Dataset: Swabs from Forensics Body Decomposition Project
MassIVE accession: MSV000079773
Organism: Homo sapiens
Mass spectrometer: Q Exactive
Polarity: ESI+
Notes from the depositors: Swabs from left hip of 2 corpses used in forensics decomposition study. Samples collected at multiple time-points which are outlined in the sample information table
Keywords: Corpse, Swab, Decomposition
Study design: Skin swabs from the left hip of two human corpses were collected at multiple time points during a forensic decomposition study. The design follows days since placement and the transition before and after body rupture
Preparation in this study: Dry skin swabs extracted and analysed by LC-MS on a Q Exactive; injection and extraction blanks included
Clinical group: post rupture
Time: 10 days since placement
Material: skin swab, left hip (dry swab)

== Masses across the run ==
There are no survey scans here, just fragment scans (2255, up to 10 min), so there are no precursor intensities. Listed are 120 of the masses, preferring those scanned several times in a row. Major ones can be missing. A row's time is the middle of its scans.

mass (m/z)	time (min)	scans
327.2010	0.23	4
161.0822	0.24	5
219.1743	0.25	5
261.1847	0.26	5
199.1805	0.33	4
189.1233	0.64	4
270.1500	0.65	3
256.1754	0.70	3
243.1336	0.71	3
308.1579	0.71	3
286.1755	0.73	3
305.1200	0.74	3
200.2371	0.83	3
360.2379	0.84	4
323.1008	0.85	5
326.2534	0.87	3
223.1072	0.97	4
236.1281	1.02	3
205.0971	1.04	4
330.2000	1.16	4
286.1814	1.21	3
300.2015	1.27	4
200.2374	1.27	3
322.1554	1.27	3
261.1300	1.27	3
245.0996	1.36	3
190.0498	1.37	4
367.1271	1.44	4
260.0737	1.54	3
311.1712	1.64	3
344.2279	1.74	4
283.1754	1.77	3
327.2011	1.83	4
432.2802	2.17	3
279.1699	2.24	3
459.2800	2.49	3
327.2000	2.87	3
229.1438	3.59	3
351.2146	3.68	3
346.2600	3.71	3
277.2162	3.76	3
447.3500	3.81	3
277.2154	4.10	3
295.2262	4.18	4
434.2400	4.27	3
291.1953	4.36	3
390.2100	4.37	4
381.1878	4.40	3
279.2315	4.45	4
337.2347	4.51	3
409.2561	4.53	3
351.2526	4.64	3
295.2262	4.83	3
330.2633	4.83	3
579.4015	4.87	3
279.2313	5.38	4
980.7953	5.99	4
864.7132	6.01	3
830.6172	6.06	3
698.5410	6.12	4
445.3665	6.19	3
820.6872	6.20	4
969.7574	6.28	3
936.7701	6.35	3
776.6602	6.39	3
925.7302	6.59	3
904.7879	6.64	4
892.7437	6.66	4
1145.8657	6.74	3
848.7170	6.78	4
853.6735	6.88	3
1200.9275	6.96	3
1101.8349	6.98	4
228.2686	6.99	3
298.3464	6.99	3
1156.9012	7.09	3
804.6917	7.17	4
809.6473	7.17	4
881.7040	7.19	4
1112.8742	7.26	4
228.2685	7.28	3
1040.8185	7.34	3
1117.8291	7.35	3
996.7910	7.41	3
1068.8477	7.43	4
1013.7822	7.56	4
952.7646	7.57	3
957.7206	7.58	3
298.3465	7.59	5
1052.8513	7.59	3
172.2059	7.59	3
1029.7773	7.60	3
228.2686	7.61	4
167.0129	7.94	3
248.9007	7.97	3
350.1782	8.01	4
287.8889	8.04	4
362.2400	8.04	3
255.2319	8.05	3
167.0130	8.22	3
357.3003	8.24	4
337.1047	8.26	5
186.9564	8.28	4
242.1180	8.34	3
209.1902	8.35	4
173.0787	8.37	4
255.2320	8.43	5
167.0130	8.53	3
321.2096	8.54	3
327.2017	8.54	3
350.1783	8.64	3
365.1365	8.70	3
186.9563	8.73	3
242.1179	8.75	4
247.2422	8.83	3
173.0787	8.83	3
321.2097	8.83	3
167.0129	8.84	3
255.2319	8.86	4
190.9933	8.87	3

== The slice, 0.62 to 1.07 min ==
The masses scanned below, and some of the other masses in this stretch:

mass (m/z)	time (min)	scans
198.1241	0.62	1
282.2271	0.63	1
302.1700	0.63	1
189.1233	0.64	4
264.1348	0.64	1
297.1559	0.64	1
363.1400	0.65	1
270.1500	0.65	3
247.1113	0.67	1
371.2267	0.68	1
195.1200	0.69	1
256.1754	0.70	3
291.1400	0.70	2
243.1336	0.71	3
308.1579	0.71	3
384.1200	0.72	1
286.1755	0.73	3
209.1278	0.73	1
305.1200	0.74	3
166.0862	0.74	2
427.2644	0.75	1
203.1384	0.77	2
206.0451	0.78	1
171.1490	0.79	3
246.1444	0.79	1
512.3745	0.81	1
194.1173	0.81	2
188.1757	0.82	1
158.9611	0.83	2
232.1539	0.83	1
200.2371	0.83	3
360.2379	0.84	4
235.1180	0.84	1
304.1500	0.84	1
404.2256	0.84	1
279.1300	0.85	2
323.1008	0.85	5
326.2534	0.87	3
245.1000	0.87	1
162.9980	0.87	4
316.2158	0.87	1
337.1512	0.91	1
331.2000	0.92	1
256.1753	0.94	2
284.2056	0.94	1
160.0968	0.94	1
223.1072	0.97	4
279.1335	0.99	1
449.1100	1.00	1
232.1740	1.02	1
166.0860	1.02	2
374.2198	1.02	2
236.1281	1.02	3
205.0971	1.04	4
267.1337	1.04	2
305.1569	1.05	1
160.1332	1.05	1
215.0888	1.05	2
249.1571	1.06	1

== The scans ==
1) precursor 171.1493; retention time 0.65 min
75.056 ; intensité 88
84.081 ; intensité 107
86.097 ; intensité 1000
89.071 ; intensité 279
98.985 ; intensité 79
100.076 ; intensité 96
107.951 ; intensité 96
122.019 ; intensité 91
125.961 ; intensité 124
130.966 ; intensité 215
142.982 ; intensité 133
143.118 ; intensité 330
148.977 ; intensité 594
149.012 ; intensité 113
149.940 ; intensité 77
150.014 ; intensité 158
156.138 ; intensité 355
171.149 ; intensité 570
Likely formula C9H18N2O ([M+H]+, ion C9H19N2O+).
Peak formulas, by exact mass:
75.056 = C2H7N2O+ (loss of C7H12)
84.081 = C5H10N+ (loss of C4H9NO)
86.097 = C5H12N+ (loss of C4H7NO)
89.071 = C3H9N2O+ (loss of C6H10)
100.076 = C5H10NO+ (loss of C4H9N)
143.118 = C7H15N2O+ (loss of C2H4)
171.149 = precursor

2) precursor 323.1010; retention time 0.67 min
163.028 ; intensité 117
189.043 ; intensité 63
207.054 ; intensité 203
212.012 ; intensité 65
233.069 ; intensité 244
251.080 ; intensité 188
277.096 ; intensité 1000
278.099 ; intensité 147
Likely metal adduct ion.

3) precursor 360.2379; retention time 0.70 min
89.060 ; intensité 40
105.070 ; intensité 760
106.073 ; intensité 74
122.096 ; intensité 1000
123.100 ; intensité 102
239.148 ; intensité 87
Best ion formula, uncertain: C18H34NO6+.
Peak formulas, by exact mass:
89.060 = C4H9O2+
105.070 = C8H9+
239.148 = C10H23O6+ (loss of C8H11N)

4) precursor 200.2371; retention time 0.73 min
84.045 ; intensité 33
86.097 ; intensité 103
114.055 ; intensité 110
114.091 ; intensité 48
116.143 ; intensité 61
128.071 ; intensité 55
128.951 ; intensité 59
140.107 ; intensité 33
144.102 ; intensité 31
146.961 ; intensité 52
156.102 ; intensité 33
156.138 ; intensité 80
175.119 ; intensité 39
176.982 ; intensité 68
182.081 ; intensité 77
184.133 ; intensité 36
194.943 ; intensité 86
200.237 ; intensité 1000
Likely inorganic or metal-containing ion. This scan alone may not settle the call.

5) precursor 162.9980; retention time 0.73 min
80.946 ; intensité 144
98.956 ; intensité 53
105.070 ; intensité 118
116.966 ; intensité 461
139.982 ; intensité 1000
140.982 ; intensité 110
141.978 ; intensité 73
Likely inorganic or metal-containing ion.

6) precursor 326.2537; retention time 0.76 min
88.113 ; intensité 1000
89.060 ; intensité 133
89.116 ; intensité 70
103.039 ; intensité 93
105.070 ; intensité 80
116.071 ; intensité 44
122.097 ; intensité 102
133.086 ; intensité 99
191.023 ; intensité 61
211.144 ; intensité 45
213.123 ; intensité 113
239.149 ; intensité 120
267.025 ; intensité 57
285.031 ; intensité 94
Best ion formula, uncertain: C15H36NO6+. This spectrum alone may not be enough to confirm it.
Peak formulas, by exact mass:
89.060 = C4H9O2+
103.039 = C4H7O3+
105.070 = C8H9+
239.149 = C10H23O6+ (loss of C5H13N)

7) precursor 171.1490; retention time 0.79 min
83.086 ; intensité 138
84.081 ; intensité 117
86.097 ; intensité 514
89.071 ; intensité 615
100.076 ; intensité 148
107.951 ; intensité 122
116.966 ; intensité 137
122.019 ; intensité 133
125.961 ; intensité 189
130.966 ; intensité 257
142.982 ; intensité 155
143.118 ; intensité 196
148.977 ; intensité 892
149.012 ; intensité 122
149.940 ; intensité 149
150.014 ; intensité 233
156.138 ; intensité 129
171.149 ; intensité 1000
Best ion formula, uncertain: C9H19N2O+.

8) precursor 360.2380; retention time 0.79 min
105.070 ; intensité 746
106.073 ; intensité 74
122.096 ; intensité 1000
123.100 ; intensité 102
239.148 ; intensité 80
Best ion formula, uncertain: C18H34NO6+.
Peak formulas, by exact mass:
105.070 = C8H9+
239.148 = C10H23O6+ (loss of C8H11N)

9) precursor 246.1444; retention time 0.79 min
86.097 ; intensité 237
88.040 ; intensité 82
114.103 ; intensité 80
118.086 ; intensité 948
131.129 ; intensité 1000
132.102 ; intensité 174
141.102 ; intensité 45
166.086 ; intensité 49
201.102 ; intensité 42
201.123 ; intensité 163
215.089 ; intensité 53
Best ion formula, uncertain: C10H20N3O4+. Likely class: Carboxylic acids and derivatives.
Peak formulas, by exact mass:
86.097 = C5H12N+ (loss of C5H8N2O4)
88.040 = C3H6NO2+ (loss of C7H14N2O2)
114.103 = C5H12N3+ (loss of C5H8O4)
118.086 = C5H12NO2+ (loss of C5H8N2O2)
132.102 = C6H14NO2+ (loss of C4H6N2O2)
141.102 = C7H13N2O+ (loss of C3H7NO3)
166.086 = C9H12NO2+
201.123 = C9H17N2O3+ (loss of CH3NO)

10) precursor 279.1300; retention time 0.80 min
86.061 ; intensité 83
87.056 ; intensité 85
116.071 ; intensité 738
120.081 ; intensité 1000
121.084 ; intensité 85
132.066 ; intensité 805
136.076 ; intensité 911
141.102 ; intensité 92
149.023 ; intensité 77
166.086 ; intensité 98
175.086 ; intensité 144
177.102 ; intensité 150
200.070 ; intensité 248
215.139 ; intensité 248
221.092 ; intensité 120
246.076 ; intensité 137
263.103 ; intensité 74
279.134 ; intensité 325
Low-mass fragments fit 132.066 C5H10NO3+, 120.081 C8H10N+, 116.071 C5H10NO2+, 87.056 C3H7N2O+, 86.061 C4H8NO+. Formula: undetermined. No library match.

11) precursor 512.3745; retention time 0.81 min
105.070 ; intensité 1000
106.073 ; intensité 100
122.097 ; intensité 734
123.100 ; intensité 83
Likely CC(CCC(=O)O)C1CCC2C3C(O)CC4CC(NCCc5ccccc5)CCC4(C)C3CC(O)C12C or a close isomer (C32H49NO4, [M+H]+).
Ranked candidates for C32H49NO4 [M+H]+:
CC(CCC(=O)O)C1CCC2C3C(O)CC4CC(NCCc5ccccc5)CCC4(C)C3CC(O)C12C (18%)
CC(CCC(=O)O)C1CCC2C3C(O)CC4CC(NCCc5ccc(O)cc5)CCC4(C)C3CCC12C (8%)
CC(CCC(=O)NCCc1ccccc1)C1CCC2C3C(O)CC4CC(O)CCC4(C)C3CC(O)C12C (6%)
CC(CCC(=O)NCCc1ccccc1)C1CCC2C3C(O)C(O)C4CC(O)CCC4(C)C3CCC12C (in silico) (3%)
other (65%)
Peak formulas, by exact mass:
105.070 = C8H9+
122.097 = C8H12N+

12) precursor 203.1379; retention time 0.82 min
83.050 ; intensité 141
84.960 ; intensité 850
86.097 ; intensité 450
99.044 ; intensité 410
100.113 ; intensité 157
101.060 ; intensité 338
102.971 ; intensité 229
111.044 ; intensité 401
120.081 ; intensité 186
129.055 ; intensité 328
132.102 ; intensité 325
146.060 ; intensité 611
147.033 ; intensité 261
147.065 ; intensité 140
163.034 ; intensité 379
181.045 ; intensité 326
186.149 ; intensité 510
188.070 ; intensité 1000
Composition C9H19N2O3+; not identified further. This scan alone may not settle the call. Some main peaks are unassigned, so the spectrum may be mixed.

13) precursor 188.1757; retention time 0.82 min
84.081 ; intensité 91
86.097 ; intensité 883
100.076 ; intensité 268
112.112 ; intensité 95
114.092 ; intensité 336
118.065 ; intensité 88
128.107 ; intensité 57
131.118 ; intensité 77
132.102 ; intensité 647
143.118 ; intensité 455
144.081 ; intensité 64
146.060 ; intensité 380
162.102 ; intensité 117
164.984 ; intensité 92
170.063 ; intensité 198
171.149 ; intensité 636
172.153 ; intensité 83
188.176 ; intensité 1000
Likely formula C9H21N3O ([M+H]+, ion C9H22N3O+).
Ranked candidates for C9H21N3O [M+H]+:
N1-Acetylspermidine, CC(=O)NCCCNCCCCN (8%)
N8-Acetylspermidine, CC(=O)NCCCCNCCCN (3%)
other (89%)
Peak formulas, by exact mass:
84.081 = C5H10N+ (loss of C4H12N2O)
86.097 = C5H12N+ (loss of C4H10N2O)
100.076 = C5H10NO+ (loss of C4H12N2)
112.112 = C7H14N+ (loss of C2H8N2O)
114.092 = C6H12NO+ (loss of C3H10N2)
128.107 = C7H14NO+ (loss of C2H8N2)
131.118 = C6H15N2O+ (loss of C3H7N)
143.118 = C7H15N2O+ (loss of C2H7N)
171.149 = C9H19N2O+ (loss of NH3)
188.176 = precursor

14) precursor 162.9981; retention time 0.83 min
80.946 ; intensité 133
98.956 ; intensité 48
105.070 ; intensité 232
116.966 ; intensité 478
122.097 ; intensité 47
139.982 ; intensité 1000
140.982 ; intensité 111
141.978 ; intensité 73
Likely inorganic or metal-containing ion.

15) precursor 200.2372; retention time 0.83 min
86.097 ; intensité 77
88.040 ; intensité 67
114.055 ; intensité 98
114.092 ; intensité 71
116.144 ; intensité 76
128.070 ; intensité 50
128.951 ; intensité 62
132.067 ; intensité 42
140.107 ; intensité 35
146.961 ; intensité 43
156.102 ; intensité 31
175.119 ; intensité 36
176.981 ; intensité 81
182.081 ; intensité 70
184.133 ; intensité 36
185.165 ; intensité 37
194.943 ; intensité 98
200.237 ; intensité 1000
Likely inorganic or metal-containing ion. This scan alone may not settle the call.

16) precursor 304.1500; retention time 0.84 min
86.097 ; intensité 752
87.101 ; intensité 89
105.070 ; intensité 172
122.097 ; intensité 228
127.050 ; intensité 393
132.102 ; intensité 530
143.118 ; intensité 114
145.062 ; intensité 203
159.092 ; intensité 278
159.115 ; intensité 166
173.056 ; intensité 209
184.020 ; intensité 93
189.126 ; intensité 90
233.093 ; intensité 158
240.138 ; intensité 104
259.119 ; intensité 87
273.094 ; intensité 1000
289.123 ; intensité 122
Best ion formula, uncertain: C12H22N3O6+.
Ranked candidates for C12H21N3O6 [M+H]+:
Asp-Gly-Leu, CC(C)CC(NC(=O)CNC(=O)C(N)CC(=O)O)C(=O)O (17%)
Gly-Asp-Ile, CCC(C)C(NC(=O)C(CC(=O)O)NC(=O)CN)C(=O)O (8%)
Asp-Gly-Ile, CCC(C)C(NC(=O)CNC(=O)C(N)CC(=O)O)C(=O)O (6%)
Gly-Asp-Leu, CC(C)CC(NC(=O)C(CC(=O)O)NC(=O)CN)C(=O)O (6%)
Leu-Gly-Asp, CC(C)CC(N)C(=O)NCC(=O)NC(CC(=O)O)C(=O)O (3%)
other (60%)
Peak formulas, by exact mass:
86.097 = C5H12N+
105.070 = C8H9+ (loss of C4H13N3O6)
122.097 = C8H12N+ (loss of C4H10N2O6)
127.050 = C5H7N2O2+ (loss of C7H15NO4)
132.102 = C6H14NO2+ (loss of C6H8N2O4)
143.118 = C7H15N2O+ (loss of C5H7NO5)
159.092 = C10H11N2+
173.056 = C6H9N2O4+ (loss of C6H13NO2)
233.093 = C12H13N2O3+

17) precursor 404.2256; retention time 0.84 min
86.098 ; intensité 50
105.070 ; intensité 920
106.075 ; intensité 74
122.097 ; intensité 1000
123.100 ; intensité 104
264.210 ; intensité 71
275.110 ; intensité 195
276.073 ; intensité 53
Low-mass fragments fit 122.097 C8H12N+, 105.070 C8H9+. Candidate ion formulas, none certain: C17H35NNaO8+, score 0.09. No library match.

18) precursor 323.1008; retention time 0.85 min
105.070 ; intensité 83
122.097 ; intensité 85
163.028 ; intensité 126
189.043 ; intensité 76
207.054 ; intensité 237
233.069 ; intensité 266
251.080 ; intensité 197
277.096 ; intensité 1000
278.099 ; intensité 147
Likely metal adduct ion.

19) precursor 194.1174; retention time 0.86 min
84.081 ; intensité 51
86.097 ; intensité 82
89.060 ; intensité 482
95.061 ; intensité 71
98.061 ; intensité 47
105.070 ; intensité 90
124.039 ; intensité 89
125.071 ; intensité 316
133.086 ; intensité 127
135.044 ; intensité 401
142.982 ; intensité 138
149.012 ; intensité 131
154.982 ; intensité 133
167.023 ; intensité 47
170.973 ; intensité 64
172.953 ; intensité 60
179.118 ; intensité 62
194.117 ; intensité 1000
Likely formula C11H15NO2 ([M+H]+, ion C11H16NO2+).
Peak formulas, by exact mass:
84.081 = C5H10N+ (loss of C6H6O2)
86.097 = C5H12N+ (loss of C6H4O2)
98.061 = C5H8NO+ (loss of C6H8O)
105.070 = C8H9+ (loss of C3H7NO2)
124.039 = C6H6NO2+ (loss of C5H10)
135.044 = C8H7O2+ (loss of C3H9N)
194.117 = precursor

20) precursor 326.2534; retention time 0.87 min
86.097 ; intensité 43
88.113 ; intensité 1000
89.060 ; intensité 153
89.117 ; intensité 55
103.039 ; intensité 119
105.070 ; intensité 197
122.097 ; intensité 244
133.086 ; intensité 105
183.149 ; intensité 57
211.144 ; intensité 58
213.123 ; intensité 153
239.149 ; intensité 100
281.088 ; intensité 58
Best ion formula, uncertain: C15H36NO6+. This spectrum alone may not be enough to confirm it.
Peak formulas, by exact mass:
89.060 = C4H9O2+
103.039 = C4H7O3+
105.070 = C8H9+
239.149 = C10H23O6+ (loss of C5H13N)

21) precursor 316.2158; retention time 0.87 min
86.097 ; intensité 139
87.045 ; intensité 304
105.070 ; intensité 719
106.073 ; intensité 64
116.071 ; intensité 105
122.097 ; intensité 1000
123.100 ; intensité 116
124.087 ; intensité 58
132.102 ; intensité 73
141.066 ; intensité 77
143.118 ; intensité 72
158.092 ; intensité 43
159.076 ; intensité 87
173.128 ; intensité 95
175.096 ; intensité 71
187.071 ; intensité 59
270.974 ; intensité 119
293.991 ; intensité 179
Low-mass fragments fit 122.097 C8H12N+, 116.071 C5H10NO2+, 105.070 C8H9+, 87.045 C4H7O2+, 86.097 C5H12N+. Formula: undetermined. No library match.

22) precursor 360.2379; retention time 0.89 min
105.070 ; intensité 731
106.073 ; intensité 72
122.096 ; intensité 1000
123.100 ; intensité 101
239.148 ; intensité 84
Best ion formula, uncertain: C18H34NO6+.
Peak formulas, by exact mass:
105.070 = C8H9+
239.148 = C10H23O6+ (loss of C8H11N)

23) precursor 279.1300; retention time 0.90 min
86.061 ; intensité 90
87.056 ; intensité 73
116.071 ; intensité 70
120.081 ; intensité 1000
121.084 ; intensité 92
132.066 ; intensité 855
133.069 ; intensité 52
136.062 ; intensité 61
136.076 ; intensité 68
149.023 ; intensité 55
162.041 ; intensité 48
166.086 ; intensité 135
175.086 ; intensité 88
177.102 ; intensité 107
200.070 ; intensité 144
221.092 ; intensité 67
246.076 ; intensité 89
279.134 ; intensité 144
Low-mass fragments fit 132.066 C5H10NO3+, 120.081 C8H10N+, 116.071 C5H10NO2+, 87.056 C3H7N2O+, 86.061 C4H8NO+. Formula: undetermined. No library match.

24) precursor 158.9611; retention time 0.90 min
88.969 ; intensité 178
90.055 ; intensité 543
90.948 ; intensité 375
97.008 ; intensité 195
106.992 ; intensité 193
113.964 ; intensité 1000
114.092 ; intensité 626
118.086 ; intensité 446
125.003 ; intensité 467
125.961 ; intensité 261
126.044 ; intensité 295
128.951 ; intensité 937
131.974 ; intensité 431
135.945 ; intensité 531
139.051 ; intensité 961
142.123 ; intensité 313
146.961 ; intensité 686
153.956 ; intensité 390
Likely inorganic or metal-containing ion.

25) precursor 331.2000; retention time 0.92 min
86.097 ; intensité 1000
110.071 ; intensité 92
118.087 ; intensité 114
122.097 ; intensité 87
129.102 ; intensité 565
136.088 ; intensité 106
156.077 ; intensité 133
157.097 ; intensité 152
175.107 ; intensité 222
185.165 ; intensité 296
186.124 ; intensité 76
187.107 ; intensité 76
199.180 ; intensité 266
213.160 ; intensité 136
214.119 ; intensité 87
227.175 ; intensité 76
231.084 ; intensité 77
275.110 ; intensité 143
Candidate ion formulas, none certain: C19H27N2O3+, score 0.64. Top candidate: [M+H]+ of C19H26N2O3. If C19H27N2O3+: assigned product ions: 227.175 C12H23N2O2+, 213.160 C11H21N2O2+, 199.180 C11H23N2O+, 187.107 C8H15N2O3+, 185.165 C10H21N2O+, 175.107 C7H15N2O3+, 157.097 C7H13N2O2+, 129.102 C6H13N2O+, 122.097 C8H12N+, 118.087 C5H12NO2+, 86.097 C5H12N+. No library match.

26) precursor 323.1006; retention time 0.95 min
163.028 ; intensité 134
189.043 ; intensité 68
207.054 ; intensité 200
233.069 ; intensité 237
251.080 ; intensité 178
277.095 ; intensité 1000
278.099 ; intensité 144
Likely metal adduct ion.

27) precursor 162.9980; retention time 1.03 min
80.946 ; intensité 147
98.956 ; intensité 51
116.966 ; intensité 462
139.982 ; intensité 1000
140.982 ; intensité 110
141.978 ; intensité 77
Likely inorganic or metal-containing ion.

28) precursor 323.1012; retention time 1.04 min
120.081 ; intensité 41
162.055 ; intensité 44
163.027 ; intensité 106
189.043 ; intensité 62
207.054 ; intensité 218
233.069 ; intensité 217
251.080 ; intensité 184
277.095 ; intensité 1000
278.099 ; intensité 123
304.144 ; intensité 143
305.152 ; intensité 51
Likely metal adduct ion.

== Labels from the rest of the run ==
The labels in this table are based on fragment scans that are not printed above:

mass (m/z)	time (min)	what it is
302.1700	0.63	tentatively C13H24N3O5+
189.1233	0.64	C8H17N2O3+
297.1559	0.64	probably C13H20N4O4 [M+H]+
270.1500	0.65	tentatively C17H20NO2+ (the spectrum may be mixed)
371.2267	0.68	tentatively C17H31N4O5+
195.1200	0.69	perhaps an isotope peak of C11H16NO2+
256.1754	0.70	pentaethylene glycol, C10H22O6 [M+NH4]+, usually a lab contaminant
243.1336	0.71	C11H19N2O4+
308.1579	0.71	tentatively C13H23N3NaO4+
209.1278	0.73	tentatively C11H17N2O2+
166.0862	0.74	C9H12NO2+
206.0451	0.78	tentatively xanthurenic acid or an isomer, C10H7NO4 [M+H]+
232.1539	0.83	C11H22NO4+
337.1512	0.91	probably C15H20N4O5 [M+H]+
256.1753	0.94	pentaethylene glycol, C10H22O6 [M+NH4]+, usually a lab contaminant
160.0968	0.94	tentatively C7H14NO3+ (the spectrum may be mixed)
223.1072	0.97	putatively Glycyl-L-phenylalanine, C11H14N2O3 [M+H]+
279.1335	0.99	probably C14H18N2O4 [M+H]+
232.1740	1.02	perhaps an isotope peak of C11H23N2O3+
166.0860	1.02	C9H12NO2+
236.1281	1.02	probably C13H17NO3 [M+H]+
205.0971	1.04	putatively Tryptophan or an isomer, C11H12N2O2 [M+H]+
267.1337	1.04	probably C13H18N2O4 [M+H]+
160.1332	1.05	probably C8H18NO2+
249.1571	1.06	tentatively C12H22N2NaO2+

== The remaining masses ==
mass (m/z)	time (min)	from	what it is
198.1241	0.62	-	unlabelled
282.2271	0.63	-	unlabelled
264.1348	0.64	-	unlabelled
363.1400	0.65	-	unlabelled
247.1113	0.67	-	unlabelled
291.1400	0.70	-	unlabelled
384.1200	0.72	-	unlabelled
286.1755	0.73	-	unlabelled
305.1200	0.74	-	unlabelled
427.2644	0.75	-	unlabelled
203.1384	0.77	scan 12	probably C9H19N2O3+ (the spectrum may be mixed)
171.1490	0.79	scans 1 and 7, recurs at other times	probably C9H18N2O [M+H]+ (perhaps background, or a peak's tail)
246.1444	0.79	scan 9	tentatively C10H20N3O4+
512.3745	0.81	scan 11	likely CC(CCC(=O)O)C1CCC2C3C(O)CC4CC(NCCc5ccccc5)CCC4(C)C3CC(O)C12C or an isomer, C32H49NO4 [M+H]+
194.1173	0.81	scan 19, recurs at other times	probably C11H15NO2 [M+H]+ (perhaps background, or a peak's tail)
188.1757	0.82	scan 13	probably C9H21N3O [M+H]+
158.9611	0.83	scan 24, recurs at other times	probably an inorganic or metal-containing ion (perhaps background, or a peak's tail)
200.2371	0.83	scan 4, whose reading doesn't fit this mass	unlabelled
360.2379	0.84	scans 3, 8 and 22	tentatively C18H34NO6+
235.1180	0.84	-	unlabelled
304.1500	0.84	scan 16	tentatively C12H22N3O6+
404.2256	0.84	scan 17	unlabelled
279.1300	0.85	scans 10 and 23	unlabelled
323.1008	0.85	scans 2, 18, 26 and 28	probably a metal adduct ion
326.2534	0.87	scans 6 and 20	tentatively C15H36NO6+
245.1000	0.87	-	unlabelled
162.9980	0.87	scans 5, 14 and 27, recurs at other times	probably an inorganic or metal-containing ion (perhaps background, or a peak's tail)
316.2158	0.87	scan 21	unlabelled
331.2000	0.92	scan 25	unlabelled
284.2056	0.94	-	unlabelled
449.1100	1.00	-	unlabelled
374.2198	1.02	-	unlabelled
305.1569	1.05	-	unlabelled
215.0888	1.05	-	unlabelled